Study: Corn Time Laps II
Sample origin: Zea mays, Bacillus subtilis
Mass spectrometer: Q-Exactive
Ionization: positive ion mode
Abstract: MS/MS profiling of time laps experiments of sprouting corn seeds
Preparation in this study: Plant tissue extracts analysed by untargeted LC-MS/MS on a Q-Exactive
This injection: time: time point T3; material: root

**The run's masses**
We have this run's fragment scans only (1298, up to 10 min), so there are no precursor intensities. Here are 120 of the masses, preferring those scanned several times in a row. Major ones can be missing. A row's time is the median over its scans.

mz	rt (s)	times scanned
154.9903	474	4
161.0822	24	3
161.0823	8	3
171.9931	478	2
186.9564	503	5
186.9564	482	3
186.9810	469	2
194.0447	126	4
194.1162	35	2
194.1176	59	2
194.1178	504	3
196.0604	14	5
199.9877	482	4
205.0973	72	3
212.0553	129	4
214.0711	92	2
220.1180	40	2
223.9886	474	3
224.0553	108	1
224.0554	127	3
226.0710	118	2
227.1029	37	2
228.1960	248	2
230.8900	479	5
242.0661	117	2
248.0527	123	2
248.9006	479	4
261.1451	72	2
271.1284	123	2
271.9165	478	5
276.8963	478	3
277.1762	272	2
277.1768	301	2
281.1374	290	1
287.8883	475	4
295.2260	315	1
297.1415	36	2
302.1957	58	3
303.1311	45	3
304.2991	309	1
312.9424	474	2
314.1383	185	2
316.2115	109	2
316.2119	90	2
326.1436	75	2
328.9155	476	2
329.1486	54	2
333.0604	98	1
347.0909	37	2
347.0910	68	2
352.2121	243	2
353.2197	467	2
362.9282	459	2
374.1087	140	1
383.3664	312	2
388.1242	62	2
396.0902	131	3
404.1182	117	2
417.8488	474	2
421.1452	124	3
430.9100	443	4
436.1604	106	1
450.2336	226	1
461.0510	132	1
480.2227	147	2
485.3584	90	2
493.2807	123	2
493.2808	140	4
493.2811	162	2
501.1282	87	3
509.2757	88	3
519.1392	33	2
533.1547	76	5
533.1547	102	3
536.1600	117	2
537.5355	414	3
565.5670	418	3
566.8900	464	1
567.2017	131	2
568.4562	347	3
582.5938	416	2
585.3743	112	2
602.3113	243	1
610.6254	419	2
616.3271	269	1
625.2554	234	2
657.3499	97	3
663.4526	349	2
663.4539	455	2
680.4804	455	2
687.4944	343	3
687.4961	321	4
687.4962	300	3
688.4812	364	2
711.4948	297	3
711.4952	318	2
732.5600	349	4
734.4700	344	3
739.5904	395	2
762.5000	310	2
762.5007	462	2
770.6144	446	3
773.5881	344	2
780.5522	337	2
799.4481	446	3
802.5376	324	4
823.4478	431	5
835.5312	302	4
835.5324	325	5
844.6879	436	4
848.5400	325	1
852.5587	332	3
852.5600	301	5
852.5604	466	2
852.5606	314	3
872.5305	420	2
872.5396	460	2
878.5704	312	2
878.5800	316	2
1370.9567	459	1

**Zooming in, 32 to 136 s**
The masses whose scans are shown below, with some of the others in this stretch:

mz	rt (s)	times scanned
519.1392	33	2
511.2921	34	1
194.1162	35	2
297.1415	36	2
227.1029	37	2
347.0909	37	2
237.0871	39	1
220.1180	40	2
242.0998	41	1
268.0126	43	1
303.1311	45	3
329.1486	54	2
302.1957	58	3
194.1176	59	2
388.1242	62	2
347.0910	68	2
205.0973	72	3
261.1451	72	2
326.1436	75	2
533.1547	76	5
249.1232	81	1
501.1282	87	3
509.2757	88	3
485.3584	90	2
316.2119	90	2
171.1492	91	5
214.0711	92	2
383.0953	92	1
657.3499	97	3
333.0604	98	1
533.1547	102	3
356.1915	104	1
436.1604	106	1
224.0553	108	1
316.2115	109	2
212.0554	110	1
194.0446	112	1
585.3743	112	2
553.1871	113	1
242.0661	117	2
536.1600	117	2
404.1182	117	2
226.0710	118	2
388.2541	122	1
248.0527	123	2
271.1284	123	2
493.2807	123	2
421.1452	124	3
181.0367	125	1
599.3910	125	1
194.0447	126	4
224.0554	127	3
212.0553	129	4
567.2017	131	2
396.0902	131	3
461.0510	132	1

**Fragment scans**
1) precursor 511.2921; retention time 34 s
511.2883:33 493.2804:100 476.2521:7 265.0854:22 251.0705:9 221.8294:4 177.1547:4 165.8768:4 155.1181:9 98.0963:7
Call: Likely formula C28H38N4O5 ([M+H]+, ion C28H39N4O5+). This scan alone may not settle the call. (p = 0.88).
Peaks:
  98.0963: C6H12N+
  155.1181: C8H15N2O+
  251.0705: C16H11O3+
  265.0854: C17H13O3+
  476.2521: C28H34N3O4+ (loss of H2O + NH3)
  493.2804: C28H37N4O4+ (loss of H2O)
  511.2883: C28H39N4O5+ (precursor)

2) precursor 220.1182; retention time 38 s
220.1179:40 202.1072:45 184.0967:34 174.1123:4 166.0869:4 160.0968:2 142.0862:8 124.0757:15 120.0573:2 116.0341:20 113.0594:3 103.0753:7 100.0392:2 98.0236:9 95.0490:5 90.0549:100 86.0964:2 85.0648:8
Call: C9H17NO5, seen as [M+H]+. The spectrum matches pantothenic acid, CC(C)(CO)C(O)C(=O)NCCC(=O)O (MSI level 2). A positional isomer or stereoisomer could give the same spectrum.
Peaks:
  85.0648: C5H9O+
  86.0964: C5H12N+
  90.0549: C3H8NO2+
  95.0490: C6H7O+
  98.0236: C4H4NO2+
  100.0392: C4H6NO2+
  103.0753: C5H11O2+
  113.0594: C6H9O2+
  116.0341: C4H6NO3+
  124.0757: C7H10NO+
  142.0862: C7H12NO2+ (loss of C2H6O3)
  160.0968: C7H14NO3+ (loss of C2H4O2)
  166.0869: C9H12NO2+ (loss of 3 H2O)
  174.1123: C8H16NO3+ (loss of CH2O2)
  184.0967: C9H14NO3+ (loss of 2 H2O)
  202.1072: C9H16NO4+ (loss of H2O)
  220.1179: C9H18NO5+ (precursor)

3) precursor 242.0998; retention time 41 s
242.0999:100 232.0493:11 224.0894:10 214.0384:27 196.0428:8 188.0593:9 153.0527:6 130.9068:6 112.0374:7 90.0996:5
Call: Comes out with scan 2, and together they fit one molecule, C9H17NO5, as [M+H]+ there and [M+Na]+ here. That would make the ion C9H17NNaO5+.

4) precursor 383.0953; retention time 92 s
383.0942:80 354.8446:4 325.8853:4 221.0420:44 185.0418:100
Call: Likely formula C15H20O10 ([M+Na]+, ion C15H20NaO10+). (p = 0.72).
Candidates for C15H20O10 [M+Na]+, with the chance of each:
  Benzoic acid + 1O, 2MeO, O-Hex, COc1cc(C(=O)OC2OC(CO)C(O)C(O)C2O)cc(OC)c1O, p=0.25
  Glucosyringic acid, COc1cc(C(=O)O)cc(OC)c1OC1OC(CO)C(O)C(O)C1O, p=0.08
  COc1cc(C(=O)O)cc(CO)c1OC1OC(CO)C(O)C(O)C1O, p=0.05
  COc1cc(C(=O)OC2OC(CO)C(O)C(O)C2O)cc(O)c1OC, p=0.04
  COc1cc(OC)c(OC2OC(CO)C(O)C(O)C2O)c(C(=O)O)c1, p=0.03
  none of these, p=0.55
Peaks:
  185.0418: C6H10NaO5+
  221.0420: C9H10NaO5+
  383.0942: C15H20NaO10+ (precursor)

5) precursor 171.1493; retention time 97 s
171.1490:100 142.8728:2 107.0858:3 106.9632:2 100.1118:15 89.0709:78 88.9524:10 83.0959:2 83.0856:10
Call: Likely formula C9H18N2O ([M+H]+, ion C9H19N2O+). (p = 0.93).
Candidates for C9H18N2O [M+H]+, with the chance of each:
  2-amino-N-cyclohexylpropanamide, CC(N)C(=O)NC1CCCCC1, p=0.04
  2-(methylamino)-N-(1-methylcyclopentyl)acetamide, CNCC(=O)NC1(C)CCCC1, p=0.04
  1-Cyclohexyl-3-ethylurea, CCNC(=O)NC1CCCCC1, p=0.04
  none of these, p=0.88
Peaks:
  83.0856: C6H11+ (loss of C3H8N2O)
  89.0709: C3H9N2O+ (loss of C6H10)
  100.1118: C6H14N+ (loss of C3H5NO)
  171.1490: C9H19N2O+ (precursor)

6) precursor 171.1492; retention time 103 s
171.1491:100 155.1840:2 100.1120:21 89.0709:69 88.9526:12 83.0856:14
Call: Likely formula C9H18N2O ([M+H]+, ion C9H19N2O+). (p = 0.93).
Candidates for C9H18N2O [M+H]+, with the chance of each:
  2-amino-N-cyclohexylpropanamide, CC(N)C(=O)NC1CCCCC1, p=0.04
  2-(methylamino)-N-(1-methylcyclopentyl)acetamide, CNCC(=O)NC1(C)CCCC1, p=0.04
  1-Cyclohexyl-3-ethylurea, CCNC(=O)NC1CCCCC1, p=0.04
  none of these, p=0.88
Peaks:
  83.0856: C6H11+ (loss of C3H8N2O)
  89.0709: C3H9N2O+ (loss of C6H10)
  100.1120: C6H14N+ (loss of C3H5NO)
  171.1491: C9H19N2O+ (precursor)

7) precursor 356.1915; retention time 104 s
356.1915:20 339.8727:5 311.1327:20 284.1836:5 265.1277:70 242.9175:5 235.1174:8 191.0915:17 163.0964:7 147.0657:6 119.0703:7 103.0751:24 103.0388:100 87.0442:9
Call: [M+NH4]+ of C14H26O9, probably CCOC(=O)COCCOCCOCCOCCOCC(=O)O. (p = 0.70).
Candidates for C14H26O9 [M+NH4]+, with the chance of each:
  CCOC(=O)COCCOCCOCCOCCOCC(=O)O, p=0.70
  none of these, p=0.30
Peaks:
  87.0442: C4H7O2+
  103.0388: C4H7O3+
  103.0751: C5H11O2+
  119.0703: C5H11O3+
  147.0657: C6H11O4+
  163.0964: C7H15O4+
  191.0915: C8H15O5+
  235.1174: C10H19O6+
  265.1277: C11H21O7+ (loss of C3H9NO2)
  311.1327: C12H23O9+ (loss of C2H7N)
  356.1915: C14H30NO9+ (precursor)

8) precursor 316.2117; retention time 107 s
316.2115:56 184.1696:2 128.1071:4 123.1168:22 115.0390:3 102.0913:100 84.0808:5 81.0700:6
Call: Likely formula C16H29NO5 ([M+H]+, ion C16H30NO5+). (p = 0.91). Likely class: Fatty Acyls.
Candidates for C16H29NO5 [M+H]+, with the chance of each:
  COC(=O)CCC(=O)OCCN1C(C)(C)CC(O)CC1(C)C, p=0.11
  CC1(C)CC(OC(=O)CCCC(=O)O)CC(C)(C)N1CCO (in silico), p=0.03
  COC(=O)CCC(=O)OC1CC(C)(C)N(CCO)C(C)(C)C1 (in silico), p=0.03
  none of these, p=0.83
Peaks:
  81.0700: C6H9+
  84.0808: C5H10N+
  102.0913: C5H12NO+
  123.1168: C9H15+
  316.2115: C16H30NO5+ (precursor)

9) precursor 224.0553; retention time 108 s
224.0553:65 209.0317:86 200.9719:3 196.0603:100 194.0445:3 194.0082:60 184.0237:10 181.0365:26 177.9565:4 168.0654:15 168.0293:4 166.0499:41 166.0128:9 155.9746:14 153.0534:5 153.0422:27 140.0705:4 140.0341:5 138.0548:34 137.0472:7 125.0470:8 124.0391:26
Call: Best ion formula, uncertain: C10H10NO5+. May be an in-source fragment. (p = 0.81).
Peaks:
  124.0391: C6H6NO2+
  138.0548: C7H8NO2+ (loss of C3H2O3)
  140.0341: C6H6NO3+ (loss of C4H4O2)
  153.0422: C7H7NO3+•
  166.0128: C7H4NO4+ (loss of C3H6O)
  166.0499: C8H8NO3+ (loss of C2H2O2)
  168.0654: C8H10NO3+ (loss of C2O2)
  181.0365: C8H7NO4+•
  184.0237: C7H6NO5+ (loss of C3H4)
  196.0603: C9H10NO4+ (loss of CO)
  209.0317: C9H7NO5+•
  224.0553: C10H10NO5+ (precursor)

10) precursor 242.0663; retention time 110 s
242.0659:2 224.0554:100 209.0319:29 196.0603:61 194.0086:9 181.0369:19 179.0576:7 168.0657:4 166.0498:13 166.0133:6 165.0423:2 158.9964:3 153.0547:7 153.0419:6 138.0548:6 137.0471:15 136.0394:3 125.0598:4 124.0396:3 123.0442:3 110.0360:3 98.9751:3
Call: Best ion formula, uncertain: C10H12NO6+. (p = 0.68).
Peaks:
  137.0471: C7H7NO2+•
  138.0548: C7H8NO2+
  153.0547: C8H9O3+ (loss of C2H3NO3)
  166.0133: C7H4NO4+ (loss of C3H8O2)
  166.0498: C8H8NO3+ (loss of C2H4O3)
  181.0369: C8H7NO4+•
  196.0603: C9H10NO4+ (loss of CH2O2)
  209.0319: C9H7NO5+•
  224.0554: C10H10NO5+ (loss of H2O)
  242.0659: C10H12NO6+ (precursor)

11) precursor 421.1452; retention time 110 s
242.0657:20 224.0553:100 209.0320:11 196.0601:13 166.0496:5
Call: Likely formula C16H21NO11 ([M+NH4]+, ion C16H25N2O11+). (p = 0.99).
Peaks:
  166.0496: C8H8NO3+
  196.0601: C9H10NO4+
  209.0320: C9H7NO5+•
  224.0553: C10H10NO5+
  242.0657: C10H12NO6+

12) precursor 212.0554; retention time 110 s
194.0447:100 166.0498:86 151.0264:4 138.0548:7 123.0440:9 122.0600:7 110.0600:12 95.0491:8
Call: The ion is C9H10NO5+. (p = 1.00).
Peaks:
  95.0491: C6H7O+
  110.0600: C6H8NO+
  122.0600: C7H8NO+ (loss of C2H2O4)
  123.0440: C7H7O2+ (loss of C2H3NO3)
  138.0548: C7H8NO2+ (loss of C2H2O3)
  166.0498: C8H8NO3+ (loss of CH2O2)
  194.0447: C9H8NO4+ (loss of H2O)

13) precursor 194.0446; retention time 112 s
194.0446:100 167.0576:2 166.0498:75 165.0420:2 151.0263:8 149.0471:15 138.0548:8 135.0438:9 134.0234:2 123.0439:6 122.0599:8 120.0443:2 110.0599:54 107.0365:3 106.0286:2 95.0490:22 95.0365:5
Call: The ion is C9H8NO4+. May be an in-source fragment. (p = 1.00).
Peaks:
  95.0490: C6H7O+ (loss of C3HNO3)
  110.0599: C6H8NO+ (loss of C3O3)
  122.0599: C7H8NO+ (loss of C2O3)
  123.0439: C7H7O2+ (loss of C2HNO2)
  135.0438: C8H7O2+ (loss of CHNO2)
  138.0548: C7H8NO2+ (loss of C2O2)
  149.0471: C8H7NO2+•
  151.0263: C7H5NO3+•
  166.0498: C8H8NO3+ (loss of CO)
  194.0446: C9H8NO4+ (precursor)

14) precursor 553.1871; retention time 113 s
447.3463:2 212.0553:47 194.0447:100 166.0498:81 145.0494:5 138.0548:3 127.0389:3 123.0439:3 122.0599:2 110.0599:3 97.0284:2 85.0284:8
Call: Tentatively DIBOA dihexose, COc1ccc2c(c1)OC(OC1OC(CO)C(O)C(OC3OC(CO)C(O)C(O)C3O)C1O)C(=O)N2O or a related isomer (C21H29NO15, [M+NH4]+). (p = 0.53).
Candidates for C21H29NO15 [M+NH4]+, with the chance of each:
  DIBOA dihexose, COc1ccc2c(c1)OC(OC1OC(CO)C(O)C(OC3OC(CO)C(O)C(O)C3O)C1O)C(=O)N2O, p=0.26
  COc1ccc2c(c1)OC(OC1OC(CO)C(O)C(O)C1O)C(=O)N2OC1OC(CO)C(O)C(O)C1O, p=0.13
  COc1ccc2c(c1)OC(OC1OC(COC3OC(CO)C(O)C(O)C3O)C(O)C(O)C1O)C(=O)N2O (in silico), p=0.05
  COc1ccc2c(c1)OC(OC1OC(CO)C(OC3OC(CO)C(O)C(O)C3O)C(O)C1O)C(=O)N2O (in silico), p=0.03
  DIMBOA + O-Hex-Hex, COc1ccc2c(c1)OC(OC1OC(CO)C(O)C(O)C1OC1OC(CO)C(O)C(O)C1O)C(=O)N2O (in silico), p=0.03
  none of these, p=0.50
Peaks:
  85.0284: C4H5O2+
  145.0494: C6H9O4+
  166.0498: C8H8NO3+
  194.0447: C9H8NO4+
  212.0553: C9H10NO5+

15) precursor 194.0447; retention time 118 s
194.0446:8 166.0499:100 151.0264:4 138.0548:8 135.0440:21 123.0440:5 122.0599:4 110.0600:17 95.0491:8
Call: The ion is C9H8NO4+. May be an in-source fragment. (p = 1.00).
Peaks:
  95.0491: C6H7O+ (loss of C3HNO3)
  110.0600: C6H8NO+ (loss of C3O3)
  122.0599: C7H8NO+ (loss of C2O3)
  123.0440: C7H7O2+ (loss of C2HNO2)
  135.0440: C8H7O2+ (loss of CHNO2)
  138.0548: C7H8NO2+ (loss of C2O2)
  166.0499: C8H8NO3+ (loss of CO)
  194.0446: C9H8NO4+ (precursor)

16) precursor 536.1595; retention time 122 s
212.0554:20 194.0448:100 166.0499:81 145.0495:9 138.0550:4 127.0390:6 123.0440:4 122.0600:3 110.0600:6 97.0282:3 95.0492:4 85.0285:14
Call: Comes out with scan 14, and the two masses fit one molecule, C21H29NO15, as [M+NH4]+ there and [M+H]+ here. That would make the ion C21H30NO15+.
Peaks:
  85.0285: C4H5O2+
  110.0600: C6H8NO+
  127.0390: C6H7O3+
  145.0495: C6H9O4+
  166.0499: C8H8NO3+
  194.0448: C9H8NO4+
  212.0554: C9H10NO5+

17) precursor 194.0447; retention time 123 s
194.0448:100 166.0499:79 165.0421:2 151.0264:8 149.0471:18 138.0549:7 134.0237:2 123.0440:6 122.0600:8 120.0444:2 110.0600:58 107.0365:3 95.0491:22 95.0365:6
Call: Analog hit: Coixol | COc1ccc2[nH]c(=O)oc2c1 | [M+H]+ | delta +27.9949 | +CO. That gives C9H7NO4 ([M+H]+). The link is tentative.
Peaks:
  95.0491: C6H7O+ (loss of C3HNO3)
  110.0600: C6H8NO+ (loss of C3O3)
  122.0600: C7H8NO+ (loss of C2O3)
  123.0440: C7H7O2+ (loss of C2HNO2)
  134.0237: C7H4NO2+ (loss of C2H4O2)
  138.0549: C7H8NO2+ (loss of C2O2)
  151.0264: C7H5NO3+•
  166.0499: C8H8NO3+ (loss of CO)
  194.0448: C9H8NO4+ (precursor)

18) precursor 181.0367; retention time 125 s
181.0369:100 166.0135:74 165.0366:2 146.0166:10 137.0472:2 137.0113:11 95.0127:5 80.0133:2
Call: Likely calcium adduct ion: CaC2H11N3O4+. (p = 0.57)

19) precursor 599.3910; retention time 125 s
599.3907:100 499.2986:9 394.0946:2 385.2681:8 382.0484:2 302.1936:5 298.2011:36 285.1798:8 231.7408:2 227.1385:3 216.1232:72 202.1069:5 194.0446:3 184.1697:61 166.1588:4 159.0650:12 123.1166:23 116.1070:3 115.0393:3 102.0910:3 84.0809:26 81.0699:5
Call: Best ion formula, uncertain: C31H55N2O9+. (p = 0.67).
Peaks:
  81.0699: C6H9+
  84.0809: C5H10N+
  115.0393: C5H7O3+
  123.1166: C9H15+
  159.0650: C7H11O4+
  166.1588: C11H20N+
  184.1697: C11H22NO+
  194.0446: C9H8NO4+
  202.1069: C9H16NO4+
  216.1232: C10H18NO4+
  227.1385: C11H19N2O3+
  285.1798: C14H25N2O4+
  298.2011: C16H28NO4+
  385.2681: C20H37N2O5+
  599.3907: C31H55N2O9+ (precursor)

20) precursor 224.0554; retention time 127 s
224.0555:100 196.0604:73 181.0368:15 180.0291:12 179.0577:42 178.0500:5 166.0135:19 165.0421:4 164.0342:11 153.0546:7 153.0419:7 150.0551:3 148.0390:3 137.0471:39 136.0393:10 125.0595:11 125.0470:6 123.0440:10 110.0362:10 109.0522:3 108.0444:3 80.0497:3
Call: The ion is C10H10NO5+. May be an in-source fragment. (p = 1.00).
Peaks:
  80.0497: C5H6N+
  110.0362: C6H6O2+•
  123.0440: C7H7O2+
  125.0595: C7H9O2+ (loss of C3HNO3)
  136.0393: C7H6NO2+ (loss of C3H4O3)
  137.0471: C7H7NO2+•
  148.0390: C8H6NO2+ (loss of C2H4O3)
  150.0551: C8H8NO2+ (loss of C2H2O3)
  153.0419: C7H7NO3+•
  153.0546: C8H9O3+ (loss of C2HNO2)
  164.0342: C8H6NO3+ (loss of C2H4O2)
  166.0135: C7H4NO4+ (loss of C3H6O)
  178.0500: C9H8NO3+ (loss of CH2O2)
  179.0577: C9H9NO3+•
  180.0291: C8H6NO4+ (loss of C2H4O)
  181.0368: C8H7NO4+•
  196.0604: C9H10NO4+ (loss of CO)
  224.0555: C10H10NO5+ (precursor)

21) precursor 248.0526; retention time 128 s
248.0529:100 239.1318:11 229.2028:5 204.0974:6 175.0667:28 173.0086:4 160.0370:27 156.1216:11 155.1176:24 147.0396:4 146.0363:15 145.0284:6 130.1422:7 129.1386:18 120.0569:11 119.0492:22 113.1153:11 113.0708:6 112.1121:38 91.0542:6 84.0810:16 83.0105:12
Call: The ion is C10H11NNaO5+. Another ion of the same compound would help confirm this.

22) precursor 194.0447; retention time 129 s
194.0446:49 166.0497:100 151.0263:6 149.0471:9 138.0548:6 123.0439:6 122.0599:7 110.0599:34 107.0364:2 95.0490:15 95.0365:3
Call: The ion is C9H8NO4+. (p = 1.00).
Peaks:
  95.0490: C6H7O+ (loss of C3HNO3)
  110.0599: C6H8NO+ (loss of C3O3)
  122.0599: C7H8NO+ (loss of C2O3)
  123.0439: C7H7O2+ (loss of C2HNO2)
  138.0548: C7H8NO2+ (loss of C2O2)
  166.0497: C8H8NO3+ (loss of CO)
  194.0446: C9H8NO4+ (precursor)

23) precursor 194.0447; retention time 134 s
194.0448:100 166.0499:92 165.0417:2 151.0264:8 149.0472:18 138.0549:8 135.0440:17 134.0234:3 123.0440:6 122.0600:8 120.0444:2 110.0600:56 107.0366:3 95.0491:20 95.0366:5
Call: The ion is C9H8NO4+. (p = 1.00).
Peaks:
  95.0491: C6H7O+ (loss of C3HNO3)
  110.0600: C6H8NO+ (loss of C3O3)
  122.0600: C7H8NO+ (loss of C2O3)
  123.0440: C7H7O2+ (loss of C2HNO2)
  135.0440: C8H7O2+ (loss of CHNO2)
  138.0549: C7H8NO2+ (loss of C2O2)
  149.0472: C8H7NO2+•
  166.0499: C8H8NO3+ (loss of CO)
  194.0448: C9H8NO4+ (precursor)

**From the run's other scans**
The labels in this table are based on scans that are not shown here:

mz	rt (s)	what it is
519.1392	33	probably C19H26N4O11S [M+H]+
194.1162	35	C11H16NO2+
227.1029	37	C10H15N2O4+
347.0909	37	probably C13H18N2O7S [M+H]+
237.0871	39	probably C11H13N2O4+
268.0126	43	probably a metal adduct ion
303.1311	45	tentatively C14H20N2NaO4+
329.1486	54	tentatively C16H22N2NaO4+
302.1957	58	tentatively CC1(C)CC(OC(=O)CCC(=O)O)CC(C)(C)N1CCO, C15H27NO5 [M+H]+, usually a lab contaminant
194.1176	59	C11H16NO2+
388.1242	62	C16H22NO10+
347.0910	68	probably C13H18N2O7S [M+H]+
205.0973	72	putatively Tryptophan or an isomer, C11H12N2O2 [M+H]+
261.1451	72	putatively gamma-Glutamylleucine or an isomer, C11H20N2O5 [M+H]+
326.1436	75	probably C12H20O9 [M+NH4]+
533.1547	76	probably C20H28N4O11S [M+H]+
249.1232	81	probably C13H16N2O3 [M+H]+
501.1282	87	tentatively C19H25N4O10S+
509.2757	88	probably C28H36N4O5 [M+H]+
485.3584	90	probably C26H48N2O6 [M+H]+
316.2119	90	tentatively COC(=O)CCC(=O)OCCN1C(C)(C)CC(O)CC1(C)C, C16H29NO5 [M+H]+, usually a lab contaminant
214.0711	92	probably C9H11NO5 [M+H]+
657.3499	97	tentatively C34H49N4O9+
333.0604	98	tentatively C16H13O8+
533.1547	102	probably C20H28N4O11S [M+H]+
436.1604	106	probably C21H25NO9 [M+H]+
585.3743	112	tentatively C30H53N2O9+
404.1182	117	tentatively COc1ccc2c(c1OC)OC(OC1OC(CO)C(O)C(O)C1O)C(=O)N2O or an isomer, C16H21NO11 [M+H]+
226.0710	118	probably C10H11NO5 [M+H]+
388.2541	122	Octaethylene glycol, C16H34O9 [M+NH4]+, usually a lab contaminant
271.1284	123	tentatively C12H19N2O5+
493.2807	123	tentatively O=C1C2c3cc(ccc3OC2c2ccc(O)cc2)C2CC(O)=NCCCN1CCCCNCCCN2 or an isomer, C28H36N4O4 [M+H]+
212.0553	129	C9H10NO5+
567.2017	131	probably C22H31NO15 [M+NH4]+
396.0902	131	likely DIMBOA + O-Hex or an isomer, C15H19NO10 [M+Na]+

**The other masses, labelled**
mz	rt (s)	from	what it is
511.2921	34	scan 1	probably C28H38N4O5 [M+H]+
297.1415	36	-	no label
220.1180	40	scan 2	putatively pantothenic acid, C9H17NO5 [M+H]+
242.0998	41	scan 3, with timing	probably [M+Na]+ of the molecule that gives 220.1180 (putatively pantothenic acid)
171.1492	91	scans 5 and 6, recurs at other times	probably C9H18N2O [M+H]+ (perhaps background, or a peak's tail)
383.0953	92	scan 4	probably C15H20O10 [M+Na]+
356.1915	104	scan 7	likely CCOC(=O)COCCOCCOCCOCCOCC(=O)O, C14H26O9 [M+NH4]+, usually a lab contaminant
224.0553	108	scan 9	tentatively C10H10NO5+
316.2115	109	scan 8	probably C16H29NO5 [M+H]+
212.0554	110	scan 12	C9H10NO5+
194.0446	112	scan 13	C9H8NO4+
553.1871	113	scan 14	tentatively DIBOA dihexose or an isomer, C21H29NO15 [M+NH4]+
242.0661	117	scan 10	tentatively C10H12NO6+
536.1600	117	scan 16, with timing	probably [M+H]+ of the molecule that gives 553.1871 (tentatively DIBOA dihexose or an isomer)
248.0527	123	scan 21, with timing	probably [M+Na]+ of the molecule that gives 226.0710 (C10H11NO5)
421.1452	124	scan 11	probably C16H21NO11 [M+NH4]+
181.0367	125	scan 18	probably a calcium adduct ion
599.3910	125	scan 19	tentatively C31H55N2O9+
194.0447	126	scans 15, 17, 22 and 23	probably C9H7NO4 [M+H]+
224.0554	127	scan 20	C10H10NO5+
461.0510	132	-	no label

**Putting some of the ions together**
- At 40 s, 2 masses probably come from one molecule, putatively pantothenic acid (C9H17NO5): 220.1180 [M+H]+ and 242.0998 [M+Na]+.
- At 113 s, 2 masses probably come from one molecule, tentatively DIBOA dihexose or an isomer (C21H29NO15): 553.1871 [M+NH4]+ and 536.1600 [M+H]+.
- At 118 s, 2 masses probably come from one molecule, C10H11NO5: 226.0710 [M+H]+ and 248.0527 [M+Na]+.